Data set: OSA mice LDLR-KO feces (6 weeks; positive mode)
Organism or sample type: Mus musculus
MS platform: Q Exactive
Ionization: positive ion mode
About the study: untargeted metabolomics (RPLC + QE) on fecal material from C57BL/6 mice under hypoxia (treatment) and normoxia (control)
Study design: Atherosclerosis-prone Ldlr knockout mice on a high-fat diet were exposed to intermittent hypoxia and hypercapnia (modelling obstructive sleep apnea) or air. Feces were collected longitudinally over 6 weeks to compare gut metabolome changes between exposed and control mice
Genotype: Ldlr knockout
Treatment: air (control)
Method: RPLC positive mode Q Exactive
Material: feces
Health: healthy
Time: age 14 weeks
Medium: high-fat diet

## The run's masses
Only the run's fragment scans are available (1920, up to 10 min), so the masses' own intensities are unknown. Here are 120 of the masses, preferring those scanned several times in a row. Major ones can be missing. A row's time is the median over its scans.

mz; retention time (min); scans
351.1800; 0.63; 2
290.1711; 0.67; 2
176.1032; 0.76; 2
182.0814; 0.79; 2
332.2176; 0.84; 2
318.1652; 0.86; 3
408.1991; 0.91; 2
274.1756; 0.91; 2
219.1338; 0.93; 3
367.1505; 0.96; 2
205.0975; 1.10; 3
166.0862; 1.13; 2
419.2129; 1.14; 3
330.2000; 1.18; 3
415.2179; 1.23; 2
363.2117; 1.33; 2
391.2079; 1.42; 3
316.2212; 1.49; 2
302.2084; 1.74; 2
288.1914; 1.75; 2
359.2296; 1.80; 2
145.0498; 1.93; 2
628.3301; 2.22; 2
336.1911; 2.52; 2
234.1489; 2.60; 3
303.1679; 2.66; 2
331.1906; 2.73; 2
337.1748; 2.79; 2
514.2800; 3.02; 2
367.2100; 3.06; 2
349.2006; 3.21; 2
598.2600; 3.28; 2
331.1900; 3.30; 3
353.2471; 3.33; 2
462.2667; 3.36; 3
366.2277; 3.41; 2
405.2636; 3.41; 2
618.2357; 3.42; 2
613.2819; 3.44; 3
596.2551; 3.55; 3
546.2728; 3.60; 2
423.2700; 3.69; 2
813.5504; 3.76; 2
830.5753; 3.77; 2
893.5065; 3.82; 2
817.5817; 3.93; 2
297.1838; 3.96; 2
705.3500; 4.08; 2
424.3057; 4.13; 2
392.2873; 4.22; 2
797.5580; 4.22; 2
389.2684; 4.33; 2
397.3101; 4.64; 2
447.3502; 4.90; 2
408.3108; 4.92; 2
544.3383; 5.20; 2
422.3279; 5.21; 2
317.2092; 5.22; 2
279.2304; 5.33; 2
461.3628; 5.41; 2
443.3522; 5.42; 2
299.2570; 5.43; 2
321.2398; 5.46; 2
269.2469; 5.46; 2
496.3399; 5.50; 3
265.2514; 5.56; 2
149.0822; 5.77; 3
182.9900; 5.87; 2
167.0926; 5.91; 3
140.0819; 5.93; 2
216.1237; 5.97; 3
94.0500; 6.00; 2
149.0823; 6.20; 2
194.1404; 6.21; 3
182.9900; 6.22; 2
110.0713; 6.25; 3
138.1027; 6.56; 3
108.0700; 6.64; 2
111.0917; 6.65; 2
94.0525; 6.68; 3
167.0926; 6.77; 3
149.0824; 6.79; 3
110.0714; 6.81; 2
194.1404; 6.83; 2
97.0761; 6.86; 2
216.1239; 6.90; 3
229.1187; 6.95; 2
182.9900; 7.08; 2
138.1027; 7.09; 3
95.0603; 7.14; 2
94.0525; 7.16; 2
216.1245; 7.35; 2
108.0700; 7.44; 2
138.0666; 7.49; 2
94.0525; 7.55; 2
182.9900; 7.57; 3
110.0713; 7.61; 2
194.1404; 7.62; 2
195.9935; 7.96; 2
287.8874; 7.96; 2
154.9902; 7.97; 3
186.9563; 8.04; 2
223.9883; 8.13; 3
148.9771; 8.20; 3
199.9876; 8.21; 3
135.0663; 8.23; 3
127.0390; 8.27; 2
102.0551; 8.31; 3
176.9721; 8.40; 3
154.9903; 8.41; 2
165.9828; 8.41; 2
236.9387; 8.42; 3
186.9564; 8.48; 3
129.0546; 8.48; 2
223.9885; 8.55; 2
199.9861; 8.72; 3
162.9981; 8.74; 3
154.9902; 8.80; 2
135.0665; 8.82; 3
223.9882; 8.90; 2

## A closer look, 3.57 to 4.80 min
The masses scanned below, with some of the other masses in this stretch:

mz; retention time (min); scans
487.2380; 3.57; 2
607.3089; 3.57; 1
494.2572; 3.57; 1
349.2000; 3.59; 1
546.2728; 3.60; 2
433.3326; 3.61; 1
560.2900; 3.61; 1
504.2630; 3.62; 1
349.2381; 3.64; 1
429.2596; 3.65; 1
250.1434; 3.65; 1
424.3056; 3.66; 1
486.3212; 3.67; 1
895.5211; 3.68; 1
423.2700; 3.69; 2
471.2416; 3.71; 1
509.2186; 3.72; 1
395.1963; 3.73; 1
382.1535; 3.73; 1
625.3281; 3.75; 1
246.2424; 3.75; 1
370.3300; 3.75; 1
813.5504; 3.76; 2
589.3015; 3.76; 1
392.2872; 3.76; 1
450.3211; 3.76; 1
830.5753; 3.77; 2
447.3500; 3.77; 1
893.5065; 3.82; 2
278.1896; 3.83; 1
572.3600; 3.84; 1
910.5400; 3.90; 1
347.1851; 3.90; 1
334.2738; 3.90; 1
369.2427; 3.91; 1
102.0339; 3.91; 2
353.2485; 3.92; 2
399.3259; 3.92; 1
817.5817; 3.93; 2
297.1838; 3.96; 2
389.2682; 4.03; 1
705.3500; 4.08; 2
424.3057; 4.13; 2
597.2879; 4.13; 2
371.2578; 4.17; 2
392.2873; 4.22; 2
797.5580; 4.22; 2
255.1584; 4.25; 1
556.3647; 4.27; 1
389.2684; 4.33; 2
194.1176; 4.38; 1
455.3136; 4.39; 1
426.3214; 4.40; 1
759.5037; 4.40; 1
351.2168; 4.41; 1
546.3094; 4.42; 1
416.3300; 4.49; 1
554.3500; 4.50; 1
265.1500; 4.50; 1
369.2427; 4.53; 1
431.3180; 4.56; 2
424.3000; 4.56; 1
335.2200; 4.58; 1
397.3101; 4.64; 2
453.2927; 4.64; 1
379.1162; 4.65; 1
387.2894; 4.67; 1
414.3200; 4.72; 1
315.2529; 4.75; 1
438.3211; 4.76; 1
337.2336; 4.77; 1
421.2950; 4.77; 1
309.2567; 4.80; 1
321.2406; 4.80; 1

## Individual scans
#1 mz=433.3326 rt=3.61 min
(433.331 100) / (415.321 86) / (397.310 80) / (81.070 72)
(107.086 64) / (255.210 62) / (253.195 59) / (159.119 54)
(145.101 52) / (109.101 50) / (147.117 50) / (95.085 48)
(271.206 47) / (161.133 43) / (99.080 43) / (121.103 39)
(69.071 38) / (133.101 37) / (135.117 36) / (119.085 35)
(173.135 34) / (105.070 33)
Mass differences fit H2O to 415.321, 2 H2O to 397.310. Low-mass fragments fit 161.133 C12H17+, 147.117 C11H15+, 145.101 C11H13+, 135.117 C10H15+, 133.101 C10H13+, 119.085 C9H11+, 109.101 C8H13+, 107.086 C8H11+, 105.070 C8H9+, 95.085 C7H11+, 81.070 C6H9+, 69.071 C5H9+.

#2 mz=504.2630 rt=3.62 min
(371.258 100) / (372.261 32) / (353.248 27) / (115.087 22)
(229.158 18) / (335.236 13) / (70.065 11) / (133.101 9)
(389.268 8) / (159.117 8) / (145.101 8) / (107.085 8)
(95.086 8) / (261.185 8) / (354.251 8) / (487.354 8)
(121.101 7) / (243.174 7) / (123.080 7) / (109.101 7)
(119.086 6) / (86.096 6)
The ion is C24H42NO8S+.

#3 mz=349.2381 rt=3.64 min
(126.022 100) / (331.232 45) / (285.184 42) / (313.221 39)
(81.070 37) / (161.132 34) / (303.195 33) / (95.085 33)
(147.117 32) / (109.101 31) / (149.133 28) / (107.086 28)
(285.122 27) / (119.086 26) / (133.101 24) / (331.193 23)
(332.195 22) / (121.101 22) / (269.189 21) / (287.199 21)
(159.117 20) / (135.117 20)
C21H33O4+; most likely C21H32O4 as [M+H]+. No structure assigned. Confidence 0.70.
Peaks: 81.070 = C6H9+; 95.085 = C7H11+; 107.086 = C8H11+; 109.101 = C8H13+; 119.086 = C9H11+; 121.101 = C9H13+; 133.101 = C10H13+; 135.117 = C10H15+; 147.117 = C11H15+; 149.133 = C11H17+; 159.117 = C12H15+; 161.132 = C12H17+; 269.189 = C19H25O+; 285.184 = C19H25O2+; 287.199 = C19H27O2+ loss of C2H6O2; 303.195 = C19H27O3+ loss of C2H6O
Structure candidates for C21H32O4 [M+H]+, most likely first: Alfadolone, CC12CC(=O)C3C(CCC4CC(O)CCC43C)C1CCC2C(=O)CO, p=38%; CC(=O)C1(O)CCC2C3CCC4CC(O)CCC4(C)C3C(=O)CC21C, p=10%; none of these, p=52%

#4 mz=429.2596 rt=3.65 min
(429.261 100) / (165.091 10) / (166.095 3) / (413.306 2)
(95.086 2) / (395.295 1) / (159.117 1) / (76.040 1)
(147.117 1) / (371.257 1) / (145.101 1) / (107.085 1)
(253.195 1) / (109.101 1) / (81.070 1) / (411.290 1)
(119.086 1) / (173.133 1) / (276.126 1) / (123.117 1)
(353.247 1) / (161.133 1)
C24H38NaO5+; most likely C24H38O5 as [M+Na]+. No structure assigned. A better scan would help confirm this. Confidence 0.82.
Peaks: 81.070 = C6H9+; 95.086 = C7H11+; 107.085 = C8H11+; 109.101 = C8H13+; 119.086 = C9H11+; 123.117 = C9H15+; 145.101 = C11H13+; 147.117 = C11H15+; 159.117 = C12H15+; 161.133 = C12H17+; 165.091 = C10H13O2+; 173.133 = C13H17+; 253.195 = C19H25+; 429.261 = precursor
Structure candidates for C24H38O5 [M+Na]+, most likely first: 3alpha,6beta,7beta-Trihydroxy-5beta-chol-22-en-24-oic Acid, CC(C=CC(=O)O)C1CCC2C3C(O)C(O)C4CC(O)CCC4(C)C3CCC12C, p=5%; 3-Dehydrocholic acid, CC(CCC(=O)O)C1CCC2C3C(O)CC4CC(=O)CCC4(C)C3CC(O)C12C, p=5%; none of these, p=90%

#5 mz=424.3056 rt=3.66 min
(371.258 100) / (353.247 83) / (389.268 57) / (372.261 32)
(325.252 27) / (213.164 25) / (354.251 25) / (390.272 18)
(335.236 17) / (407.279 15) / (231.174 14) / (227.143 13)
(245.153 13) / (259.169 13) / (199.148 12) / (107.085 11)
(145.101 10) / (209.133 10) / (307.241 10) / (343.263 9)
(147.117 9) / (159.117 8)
Elutes with scan 4, and the two masses fit one molecule, C24H38O5, as [M+Na]+ there and [M+NH4]+ here. Likely 3-alpha-7-beta-12-keto, CC(CCC(=O)O)C1CCC2C3C(O)CC4CC(O)CCC4(C)C3CC(=O)C12C or a close isomer (C24H38O5, [M+NH4]+). Confidence 0.85. Class: Steroids and steroid derivatives.
Peaks: 107.085 = C8H11+; 145.101 = C11H13+; 147.117 = C11H15+; 159.117 = C12H15+; 199.148 = C15H19+; 209.133 = C16H17+; 213.164 = C16H21+; 227.143 = C16H19O+; 231.174 = C16H23O+; 307.241 = C23H31+; 325.252 = C23H33O+; 335.236 = C24H31O+; 343.263 = C23H35O2+; 353.247 = C24H33O2+; 371.258 = C24H35O3+ loss of 2 H2O + NH3; 389.268 = C24H37O4+ loss of H2O + NH3; 407.279 = C24H39O5+ loss of NH3
Structure candidates for C24H38O5 [M+NH4]+, most likely first: 3-alpha-7-beta-12-keto, CC(CCC(=O)O)C1CCC2C3C(O)CC4CC(O)CCC4(C)C3CC(=O)C12C, p=47%; CC(CCC(=O)O)C1CCC2C3C(=O)C(O)C4CC(O)CCC4(C)C3CCC12C, p=5%; 3alpha,12beta-Dihydroxy-11-oxo-5beta-cholan-24-oic Acid, CC(CCC(=O)O)C1CCC2C3CCC4CC(O)CCC4(C)C3C(=O)C(O)C12C, p=4%; CC(CCC(=O)O)C1CCC2C3OC(=O)CC4CC(O)CCC4(C)C3CCC12C, p=3%; CC(CCC(=O)O)C1CC(=O)C2C3CCC4CC(O)CCC4(C)C3CC(O)C12C, p=3%; none of these, p=38%

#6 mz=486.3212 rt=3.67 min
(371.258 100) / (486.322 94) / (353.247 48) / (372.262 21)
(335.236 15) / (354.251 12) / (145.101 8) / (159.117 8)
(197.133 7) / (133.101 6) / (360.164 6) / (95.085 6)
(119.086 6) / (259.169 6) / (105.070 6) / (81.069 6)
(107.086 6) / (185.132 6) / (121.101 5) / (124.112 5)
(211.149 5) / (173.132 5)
Best ion formula, uncertain: C29H44NO5+. Confidence 0.56.
Peaks: 81.069 = C6H9+; 95.085 = C7H11+; 105.070 = C8H9+; 107.086 = C8H11+; 119.086 = C9H11+; 121.101 = C9H13+; 124.112 = C8H14N+; 133.101 = C10H13+; 145.101 = C11H13+; 159.117 = C12H15+; 173.132 = C13H17+; 185.132 = C14H17+; 197.133 = C15H17+; 211.149 = C16H19+; 259.169 = C17H23O2+; 335.236 = C24H31O+; 353.247 = C24H33O2+; 371.258 = C24H35O3+; 486.322 = precursor

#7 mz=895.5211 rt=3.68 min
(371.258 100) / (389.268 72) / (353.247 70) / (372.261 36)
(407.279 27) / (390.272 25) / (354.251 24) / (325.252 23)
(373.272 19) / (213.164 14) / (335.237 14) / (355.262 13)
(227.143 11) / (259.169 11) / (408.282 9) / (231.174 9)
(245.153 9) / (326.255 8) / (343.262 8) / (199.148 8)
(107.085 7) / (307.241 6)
Low-mass fragments fit 107.085 C8H11+.

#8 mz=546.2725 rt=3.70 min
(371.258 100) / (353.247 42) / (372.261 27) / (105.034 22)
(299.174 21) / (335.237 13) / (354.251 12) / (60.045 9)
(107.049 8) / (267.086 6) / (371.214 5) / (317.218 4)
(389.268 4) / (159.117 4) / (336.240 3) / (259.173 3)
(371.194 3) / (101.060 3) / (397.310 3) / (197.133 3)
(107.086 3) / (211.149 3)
Best ion formula, uncertain: C26H44NO9S+. Confidence 0.52.
Peaks: 105.034 = C7H5O+; 107.049 = C7H7O+; 267.086 = C13H15O6+; 299.174 = C15H25NO5+•; 335.237 = C24H31O+; 353.247 = C24H33O2+; 371.258 = C24H35O3+

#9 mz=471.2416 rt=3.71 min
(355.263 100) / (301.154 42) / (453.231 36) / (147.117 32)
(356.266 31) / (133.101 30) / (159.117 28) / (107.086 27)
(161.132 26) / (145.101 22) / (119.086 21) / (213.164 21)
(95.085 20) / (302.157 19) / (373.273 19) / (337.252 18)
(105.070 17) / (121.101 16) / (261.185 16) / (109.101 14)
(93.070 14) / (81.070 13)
Best ion formula, uncertain: C24H39O7S+. Confidence 0.74. Class: Steroids and steroid derivatives.
Peaks: 81.070 = C6H9+; 93.070 = C7H9+; 95.085 = C7H11+; 105.070 = C8H9+; 107.086 = C8H11+; 109.101 = C8H13+; 119.086 = C9H11+; 121.101 = C9H13+; 133.101 = C10H13+; 145.101 = C11H13+; 147.117 = C11H15+; 159.117 = C12H15+; 161.132 = C12H17+; 213.164 = C16H21+; 261.185 = C17H25O2+; 373.273 = C24H37O3+ loss of H2O4S; 453.231 = C24H37O6S+ loss of H2O

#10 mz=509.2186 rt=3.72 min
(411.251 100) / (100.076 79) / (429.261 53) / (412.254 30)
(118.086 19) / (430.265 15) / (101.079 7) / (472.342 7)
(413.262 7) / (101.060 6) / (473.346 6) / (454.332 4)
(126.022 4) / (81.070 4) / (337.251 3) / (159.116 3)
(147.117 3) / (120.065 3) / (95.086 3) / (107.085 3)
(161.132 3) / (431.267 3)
C24H38NaO8S+; most likely C24H38O8S as [M+Na]+. No structure assigned. Confidence 0.92. Class: Steroids and steroid derivatives. A better scan would help confirm this.
Peaks: 81.070 = C6H9+; 101.060 = C5H9O2+; 411.251 = C24H36NaO4+ loss of H2O4S; 429.261 = C24H38NaO5+ loss of SO3
Structure candidates for C24H38O8S [M+Na]+, most likely first: CC(CCC(=O)O)C1CCC2C3C(O)CC4CC(OS(=O)(=O)O)CCC4(C)C3CC(=O)C12C (in silico), p=12%; CC(CCC(=O)O)C1CCC2C3C(OS(=O)(=O)O)CC4CC(=O)CCC4(C)C3CC(O)C12C, p=11%; CC(CCC(=O)O)C1CCC2C3C(=O)CC4CC(O)CCC4(C)C3CC(OS(=O)(=O)O)C12C (in silico), p=3%; none of these, p=74%

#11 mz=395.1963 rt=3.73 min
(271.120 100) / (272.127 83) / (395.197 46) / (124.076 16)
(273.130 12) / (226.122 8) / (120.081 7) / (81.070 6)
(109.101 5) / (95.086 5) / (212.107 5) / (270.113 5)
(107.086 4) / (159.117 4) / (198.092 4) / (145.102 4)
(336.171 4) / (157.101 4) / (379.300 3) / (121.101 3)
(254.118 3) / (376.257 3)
Best ion formula, uncertain: C23H27N2O4+. Confidence 0.81.
Peaks: 81.070 = C6H9+; 95.086 = C7H11+; 107.086 = C8H11+; 109.101 = C8H13+; 120.081 = C8H10N+; 124.076 = C7H10NO+; 159.117 = C12H15+; 198.092 = C13H12NO+; 212.107 = C14H14NO+; 226.122 = C15H16NO+; 270.113 = C16H16NO3+; 271.120 = C16H17NO3+•; 272.127 = C16H18NO3+; 395.197 = precursor

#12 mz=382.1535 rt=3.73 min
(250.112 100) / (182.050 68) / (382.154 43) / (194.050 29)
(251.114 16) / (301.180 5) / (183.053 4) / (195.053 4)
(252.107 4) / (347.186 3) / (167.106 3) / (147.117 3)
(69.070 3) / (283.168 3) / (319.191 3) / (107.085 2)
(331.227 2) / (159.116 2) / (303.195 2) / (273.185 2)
Likely CSc1nc(NCC=C(C)C)c2ncn(C3OC(CO)C(O)C3O)c2n1 (C16H23N5O4S, [M+H]+). Confidence 0.74. Class: Purine nucleosides.
Peaks: 182.050 = C6H8N5S+; 194.050 = C7H8N5S+; 250.112 = C11H16N5S+ from *n1cnc2c(NCC=C(C)C)nc(SC)nc21; 382.154 = precursor
Structure candidates for C16H23N5O4S [M+H]+, most likely first: CSc1nc(NCC=C(C)C)c2ncn(C3OC(CO)C(O)C3O)c2n1, p=74%; none of these, p=26%

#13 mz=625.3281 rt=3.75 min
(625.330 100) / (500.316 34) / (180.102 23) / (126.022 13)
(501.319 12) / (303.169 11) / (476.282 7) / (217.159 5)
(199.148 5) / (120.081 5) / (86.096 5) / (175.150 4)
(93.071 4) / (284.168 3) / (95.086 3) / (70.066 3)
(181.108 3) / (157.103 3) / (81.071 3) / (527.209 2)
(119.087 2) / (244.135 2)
Low-mass fragments fit 120.081 C8H10N+, 119.087 C9H11+, 95.086 C7H11+, 93.071 C7H9+, 86.096 C5H12N+, 81.071 C6H9+, 70.066 C4H8N+.

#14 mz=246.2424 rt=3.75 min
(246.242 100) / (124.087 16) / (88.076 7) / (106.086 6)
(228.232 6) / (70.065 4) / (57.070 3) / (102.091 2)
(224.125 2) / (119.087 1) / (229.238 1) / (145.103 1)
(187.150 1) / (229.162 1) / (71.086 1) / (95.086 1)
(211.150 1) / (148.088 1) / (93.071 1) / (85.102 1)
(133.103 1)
The ion is C14H32NO2+. Confidence 1.00. Class: Fatty Acyls.
Peaks: 57.070 = C4H9+; 71.086 = C5H11+; 95.086 = C7H11+; 228.232 = C14H30NO+ loss of H2O; 246.242 = precursor

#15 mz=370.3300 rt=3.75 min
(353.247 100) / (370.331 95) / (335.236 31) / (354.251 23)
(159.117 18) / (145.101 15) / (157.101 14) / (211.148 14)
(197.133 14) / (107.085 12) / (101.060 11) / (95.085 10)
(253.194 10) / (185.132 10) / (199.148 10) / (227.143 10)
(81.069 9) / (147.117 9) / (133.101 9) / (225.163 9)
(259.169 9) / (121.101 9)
Low-mass fragments fit 159.117 C12H15+, 157.101 C12H13+, 147.117 C11H15+, 145.101 C11H13+, 133.101 C10H13+, 121.101 C9H13+, 107.085 C8H11+, 95.085 C7H11+.

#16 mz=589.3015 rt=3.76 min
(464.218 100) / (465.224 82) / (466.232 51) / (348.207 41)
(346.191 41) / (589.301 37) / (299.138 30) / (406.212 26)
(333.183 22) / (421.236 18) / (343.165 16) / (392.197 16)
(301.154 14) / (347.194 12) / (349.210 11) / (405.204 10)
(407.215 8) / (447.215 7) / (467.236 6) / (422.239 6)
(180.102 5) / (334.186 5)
C33H41N4O6+; most likely C33H40N4O6 as [M+H]+. No structure assigned. Confidence 0.86. Class: Tetrapyrroles and derivatives.
Peaks: 180.102 = C10H14NO2+; 299.138 = C17H19N2O3+; 301.154 = C17H21N2O3+; 343.165 = C19H23N2O4+; 346.191 = C22H24N3O+; 348.207 = C22H26N3O+; 392.197 = C23H26N3O3+; 406.212 = C24H28N3O3+; 447.215 = C28H31O5+; 464.218 = C26H30N3O5+; 465.224 = C26H31N3O5+•; 466.232 = C26H32N3O5+; 589.301 = precursor
Structure candidates for C33H40N4O6 [M+H]+, most likely first: CC=C1C(=CC2=NC(=Cc3[nH]c(CC4NC(=O)C(CC)=C4C)c(C)c3CCC(=O)O)C(CCC(=O)O)=C2C)NC(=O)C1C (in silico), p=13%; none of these, p=87%

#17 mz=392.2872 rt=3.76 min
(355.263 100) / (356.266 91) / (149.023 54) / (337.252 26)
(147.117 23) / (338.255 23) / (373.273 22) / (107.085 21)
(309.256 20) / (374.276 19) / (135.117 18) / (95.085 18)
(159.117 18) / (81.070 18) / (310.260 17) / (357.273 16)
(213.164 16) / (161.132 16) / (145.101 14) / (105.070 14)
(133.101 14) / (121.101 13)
Best ion formula, uncertain: C24H39O4+. Confidence 0.89. Class: Steroids and steroid derivatives. What was isolated is the M+1 isotope of that ion.

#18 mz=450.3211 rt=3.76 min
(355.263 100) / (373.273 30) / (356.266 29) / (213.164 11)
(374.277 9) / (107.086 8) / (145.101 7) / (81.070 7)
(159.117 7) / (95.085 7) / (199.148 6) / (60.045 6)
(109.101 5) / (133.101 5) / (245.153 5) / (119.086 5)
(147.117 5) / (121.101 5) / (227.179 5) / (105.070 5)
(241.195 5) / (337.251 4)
Best ion formula, uncertain: C26H44NO5+. Confidence 0.50.
Peaks: 81.070 = C6H9+; 95.085 = C7H11+; 105.070 = C8H9+; 107.086 = C8H11+; 109.101 = C8H13+; 119.086 = C9H11+; 121.101 = C9H13+; 133.101 = C10H13+; 145.101 = C11H13+; 147.117 = C11H15+; 159.117 = C12H15+; 199.148 = C15H19+; 213.164 = C16H21+; 227.179 = C17H23+; 241.195 = C18H25+; 245.153 = C16H21O2+; 337.251 = C24H33O+; 355.263 = C24H35O2+; 373.273 = C24H37O3+ loss of C2H7NO2

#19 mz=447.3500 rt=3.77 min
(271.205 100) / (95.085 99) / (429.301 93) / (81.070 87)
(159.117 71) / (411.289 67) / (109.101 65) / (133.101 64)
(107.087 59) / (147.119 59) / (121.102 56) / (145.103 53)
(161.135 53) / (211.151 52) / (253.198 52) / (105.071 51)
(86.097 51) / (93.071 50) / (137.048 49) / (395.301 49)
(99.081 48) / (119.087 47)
Low-mass fragments fit 159.117 C12H15+, 133.101 C10H13+, 109.101 C8H13+, 107.087 C8H11+, 105.071 C8H9+, 99.081 C6H11O+, 95.085 C7H11+, 93.071 C7H9+, 86.097 C5H12N+, 81.070 C6H9+.

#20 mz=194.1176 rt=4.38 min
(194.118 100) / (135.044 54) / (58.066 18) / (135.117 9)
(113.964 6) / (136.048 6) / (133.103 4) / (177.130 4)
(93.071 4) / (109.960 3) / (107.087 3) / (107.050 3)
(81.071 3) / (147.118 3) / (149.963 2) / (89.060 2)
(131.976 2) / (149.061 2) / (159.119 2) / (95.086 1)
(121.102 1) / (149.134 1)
The ion is C11H16NO2+. Confidence 1.00.
Peaks: 58.066 = C3H8N+; 81.071 = C6H9+; 93.071 = C7H9+; 107.050 = C7H7O+ loss of C4H9NO; 107.087 = C8H11+ loss of C3H5NO2; 135.044 = C8H7O2+ loss of C3H9N; 135.117 = C10H15+ loss of CHNO2; 194.118 = precursor

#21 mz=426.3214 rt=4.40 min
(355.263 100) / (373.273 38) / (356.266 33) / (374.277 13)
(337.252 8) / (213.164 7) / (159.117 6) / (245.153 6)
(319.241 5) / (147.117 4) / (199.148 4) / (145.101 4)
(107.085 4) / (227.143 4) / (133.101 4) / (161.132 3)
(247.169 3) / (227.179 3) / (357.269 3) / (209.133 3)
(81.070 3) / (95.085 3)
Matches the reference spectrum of cholic acid. Formula C24H40O5, ion [M+NH4]+, structure CC(CCC(=O)O)C1CCC2C3C(O)CC4CC(O)CCC4(C)C3CC(O)C12C. (Lipids and lipid-like molecules > Steroids and steroid derivatives).
Peaks: 81.070 = C6H9+; 95.085 = C7H11+; 107.085 = C8H11+; 133.101 = C10H13+; 145.101 = C11H13+; 147.117 = C11H15+; 159.117 = C12H15+; 161.132 = C12H17+; 199.148 = C15H19+; 209.133 = C16H17+; 213.164 = C16H21+; 227.143 = C16H19O+; 227.179 = C17H23+; 337.252 = C24H33O+; 355.263 = C24H35O2+; 373.273 = C24H37O3+ loss of 2 H2O + NH3

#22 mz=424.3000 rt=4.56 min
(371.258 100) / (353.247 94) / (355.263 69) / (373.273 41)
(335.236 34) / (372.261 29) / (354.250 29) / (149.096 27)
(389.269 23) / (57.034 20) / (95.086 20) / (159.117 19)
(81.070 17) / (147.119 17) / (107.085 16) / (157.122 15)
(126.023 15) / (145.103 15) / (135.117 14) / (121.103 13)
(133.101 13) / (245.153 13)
Low-mass fragments fit 159.117 C12H15+, 135.117 C10H15+, 133.101 C10H13+, 107.085 C8H11+, 95.086 C7H11+, 81.070 C6H9+, 57.034 C3H5O+.

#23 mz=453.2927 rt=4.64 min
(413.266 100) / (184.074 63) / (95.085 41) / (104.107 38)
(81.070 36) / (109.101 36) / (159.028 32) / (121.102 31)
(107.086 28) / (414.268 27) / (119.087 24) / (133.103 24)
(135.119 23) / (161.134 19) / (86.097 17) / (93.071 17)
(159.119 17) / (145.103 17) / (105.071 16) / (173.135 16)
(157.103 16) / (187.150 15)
Low-mass fragments fit 121.102 C9H13+, 109.101 C8H13+, 107.086 C8H11+, 105.071 C8H9+, 104.107 C5H14NO+, 95.085 C7H11+, 93.071 C7H9+, 86.097 C5H12N+, 81.070 C6H9+.

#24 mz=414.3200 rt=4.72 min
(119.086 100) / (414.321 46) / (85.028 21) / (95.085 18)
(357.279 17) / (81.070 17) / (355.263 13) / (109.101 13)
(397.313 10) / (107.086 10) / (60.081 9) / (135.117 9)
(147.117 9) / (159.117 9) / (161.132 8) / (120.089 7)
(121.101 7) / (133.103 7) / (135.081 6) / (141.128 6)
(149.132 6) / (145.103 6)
Best ion formula, uncertain: C23H44NO5+. Confidence 0.73.
Peaks: 60.081 = C3H10N+; 81.070 = C6H9+; 85.028 = C4H5O2+; 95.085 = C7H11+; 107.086 = C8H11+; 109.101 = C8H13+; 119.086 = C9H11+; 121.101 = C9H13+; 135.081 = C9H11O+; 135.117 = C10H15+; 141.128 = C9H17O+; 147.117 = C11H15+; 149.132 = C11H17+; 159.117 = C12H15+; 161.132 = C12H17+; 414.321 = precursor

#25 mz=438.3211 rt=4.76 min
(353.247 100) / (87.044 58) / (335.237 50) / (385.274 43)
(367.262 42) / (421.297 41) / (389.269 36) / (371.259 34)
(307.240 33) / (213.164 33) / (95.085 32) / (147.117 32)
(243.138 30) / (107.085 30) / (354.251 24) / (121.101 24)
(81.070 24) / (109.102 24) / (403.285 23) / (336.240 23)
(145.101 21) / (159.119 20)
Likely COC(=O)CCC(C)C1CCC2C3C(O)CC4CC(O)CCC4(C)C3CC(=O)C12C or a close isomer (C25H40O5, [M+NH4]+). Confidence 0.86. Class: Steroids and steroid derivatives.
Peaks: 81.070 = C6H9+; 87.044 = C4H7O2+; 95.085 = C7H11+; 107.085 = C8H11+; 121.101 = C9H13+; 145.101 = C11H13+; 147.117 = C11H15+; 213.164 = C16H21+; 307.240 = C23H31+; 335.237 = C24H31O+; 353.247 = C24H33O2+; 367.262 = C25H35O2+; 371.259 = C24H35O3+; 385.274 = C25H37O3+ loss of 2 H2O + NH3; 389.269 = C24H37O4+; 403.285 = C25H39O4+ loss of H2O + NH3; 421.297 = C25H41O5+ loss of NH3
Structure candidates for C25H40O5 [M+NH4]+, most likely first: COC(=O)CCC(C)C1CCC2C3C(O)CC4CC(O)CCC4(C)C3CC(=O)C12C, p=45%; COC(=O)CCC(C)C1CCC2C3CCC4CC(O)CCC4(C)C3C(O)C(=O)C12C, p=5%; COC(=O)CCC(C)C1CCC2C3CCC4CC(O)CCC4(C)C3CC(=O)OC12C, p=5%; none of these, p=45%

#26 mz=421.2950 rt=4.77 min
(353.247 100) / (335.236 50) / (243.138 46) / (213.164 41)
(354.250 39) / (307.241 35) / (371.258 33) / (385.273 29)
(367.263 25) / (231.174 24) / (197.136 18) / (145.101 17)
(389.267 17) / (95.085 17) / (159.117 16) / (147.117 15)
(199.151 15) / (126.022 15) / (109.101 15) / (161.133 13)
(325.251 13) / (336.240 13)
Elutes with scan 25, and together they fit one molecule, C25H40O5, as [M+NH4]+ there and [M+H]+ here. Level 2: C25H40O5 | [M+H]+ | COC(=O)CCC(C)C1CCC2C3C(O)CC4CC(O)CCC4(C)C3CC(=O)C12C. Belongs to Lipids and lipid-like molecules / Steroids and steroid derivatives.
Peaks: 95.085 = C7H11+; 109.101 = C8H13+; 145.101 = C11H13+; 147.117 = C11H15+; 159.117 = C12H15+; 161.133 = C12H17+; 213.164 = C16H21+; 231.174 = C16H23O+; 307.241 = C23H31+; 353.247 = C24H33O2+; 367.263 = C25H35O2+ loss of 3 H2O; 371.258 = C24H35O3+; 385.273 = C25H37O3+ loss of 2 H2O

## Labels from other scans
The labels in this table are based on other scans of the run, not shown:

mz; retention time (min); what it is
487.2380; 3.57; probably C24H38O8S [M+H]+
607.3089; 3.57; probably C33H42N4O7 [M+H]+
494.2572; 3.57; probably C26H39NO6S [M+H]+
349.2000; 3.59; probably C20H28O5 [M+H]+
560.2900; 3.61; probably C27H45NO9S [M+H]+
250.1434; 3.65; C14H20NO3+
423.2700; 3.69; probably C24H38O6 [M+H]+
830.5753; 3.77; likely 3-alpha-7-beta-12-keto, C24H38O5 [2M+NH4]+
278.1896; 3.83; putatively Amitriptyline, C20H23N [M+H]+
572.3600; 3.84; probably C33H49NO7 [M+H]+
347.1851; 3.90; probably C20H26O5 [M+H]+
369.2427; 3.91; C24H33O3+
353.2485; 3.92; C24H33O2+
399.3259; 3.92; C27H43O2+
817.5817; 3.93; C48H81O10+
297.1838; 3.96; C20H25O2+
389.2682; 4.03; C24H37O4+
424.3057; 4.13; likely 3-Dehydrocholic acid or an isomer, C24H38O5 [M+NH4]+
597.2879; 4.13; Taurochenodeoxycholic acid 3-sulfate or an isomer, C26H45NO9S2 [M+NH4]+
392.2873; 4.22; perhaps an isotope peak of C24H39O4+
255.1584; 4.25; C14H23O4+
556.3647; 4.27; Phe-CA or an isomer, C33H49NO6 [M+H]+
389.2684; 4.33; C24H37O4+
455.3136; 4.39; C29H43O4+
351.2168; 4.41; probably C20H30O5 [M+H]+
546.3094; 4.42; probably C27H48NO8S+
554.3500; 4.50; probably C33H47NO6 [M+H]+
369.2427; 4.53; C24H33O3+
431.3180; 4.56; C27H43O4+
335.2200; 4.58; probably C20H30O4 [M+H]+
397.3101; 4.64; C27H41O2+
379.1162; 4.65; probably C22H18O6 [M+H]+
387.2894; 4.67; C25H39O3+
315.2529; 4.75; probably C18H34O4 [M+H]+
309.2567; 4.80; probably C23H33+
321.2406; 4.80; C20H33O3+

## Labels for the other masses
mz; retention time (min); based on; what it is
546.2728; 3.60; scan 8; tentatively C26H44NO9S+
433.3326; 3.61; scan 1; no label
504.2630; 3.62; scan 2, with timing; probably [M+NH4]+ of the molecule that gives 487.2380 (C24H38O8S)
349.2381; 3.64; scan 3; probably C21H32O4 [M+H]+
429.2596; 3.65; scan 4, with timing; probably [M+Na]+ of the molecule that gives 424.3056 (likely 3-alpha-7-beta-12-keto or an isomer)
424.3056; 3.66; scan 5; likely 3-alpha-7-beta-12-keto or an isomer, C24H38O5 [M+NH4]+
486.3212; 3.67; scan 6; tentatively C29H44NO5+
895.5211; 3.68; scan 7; no label
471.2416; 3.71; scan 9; tentatively C24H39O7S+
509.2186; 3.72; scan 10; probably C24H38O8S [M+Na]+
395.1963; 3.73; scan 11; tentatively C23H27N2O4+
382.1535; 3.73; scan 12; likely CSc1nc(NCC=C(C)C)c2ncn(C3OC(CO)C(O)C3O)c2n1, C16H23N5O4S [M+H]+
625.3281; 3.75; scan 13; no label
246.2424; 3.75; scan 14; C14H32NO2+
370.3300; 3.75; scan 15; no label
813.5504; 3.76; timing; probably [2M+H]+ of the molecule that gives 830.5753 (likely 3-alpha-7-beta-12-keto)
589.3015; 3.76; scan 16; probably C33H40N4O6 [M+H]+
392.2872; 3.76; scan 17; perhaps an isotope peak of C24H39O4+
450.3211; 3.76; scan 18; tentatively C26H44NO5+
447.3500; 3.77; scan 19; no label
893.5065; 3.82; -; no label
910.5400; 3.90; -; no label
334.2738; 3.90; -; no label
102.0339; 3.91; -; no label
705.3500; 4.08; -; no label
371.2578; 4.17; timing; probably [M+H-2H2O]+ of the molecule that gives 424.3057 (likely 3-Dehydrocholic acid or an isomer)
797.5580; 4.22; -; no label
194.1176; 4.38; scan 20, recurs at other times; C11H16NO2+ (perhaps background, or a peak's tail)
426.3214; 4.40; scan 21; putatively cholic acid, C24H40O5 [M+NH4]+
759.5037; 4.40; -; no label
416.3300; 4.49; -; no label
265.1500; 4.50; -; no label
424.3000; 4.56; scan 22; no label
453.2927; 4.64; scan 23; no label
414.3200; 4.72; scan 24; tentatively C23H44NO5+
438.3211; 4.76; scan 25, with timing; probably [M+NH4]+ of the molecule that gives 421.2950 (C25H40O5)
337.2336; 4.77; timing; probably [M+Na]+ of the molecule that gives 315.2529 (C18H34O4)
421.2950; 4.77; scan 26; putatively COC(=O)CCC(C)C1CCC2C3C(O)CC4CC(O)CCC4(C)C3CC(=O)C12C, C25H40O5 [M+H]+

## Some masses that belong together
- At 3.57 min, 2 masses probably come from one molecule, C24H38O8S: 487.2380 [M+H]+ and 504.2630 [M+NH4]+.
- At 3.66 min, 2 masses probably come from one molecule, likely 3-alpha-7-beta-12-keto or an isomer (C24H38O5): 424.3056 [M+NH4]+ and 429.2596 [M+Na]+.
- At 3.77 min, 2 masses probably come from one molecule, likely 3-alpha-7-beta-12-keto (C24H38O5): 830.5753 [2M+NH4]+ and 813.5504 [2M+H]+.
- At 4.13 min, 2 masses probably come from one molecule, likely 3-Dehydrocholic acid or an isomer (C24H38O5): 424.3057 [M+NH4]+ and 371.2578 [M+H-2H2O]+.
- At 4.75 min, 2 masses probably come from one molecule, C18H34O4: 315.2529 [M+H]+ and 337.2336 [M+Na]+.
- At 4.77 min, 2 masses probably come from one molecule, putatively COC(=O)CCC(C)C1CCC2C3C(O)CC4CC(O)CCC4(C)C3CC(=O)C12C (C25H40O5): 421.2950 [M+H]+ and 438.3211 [M+NH4]+.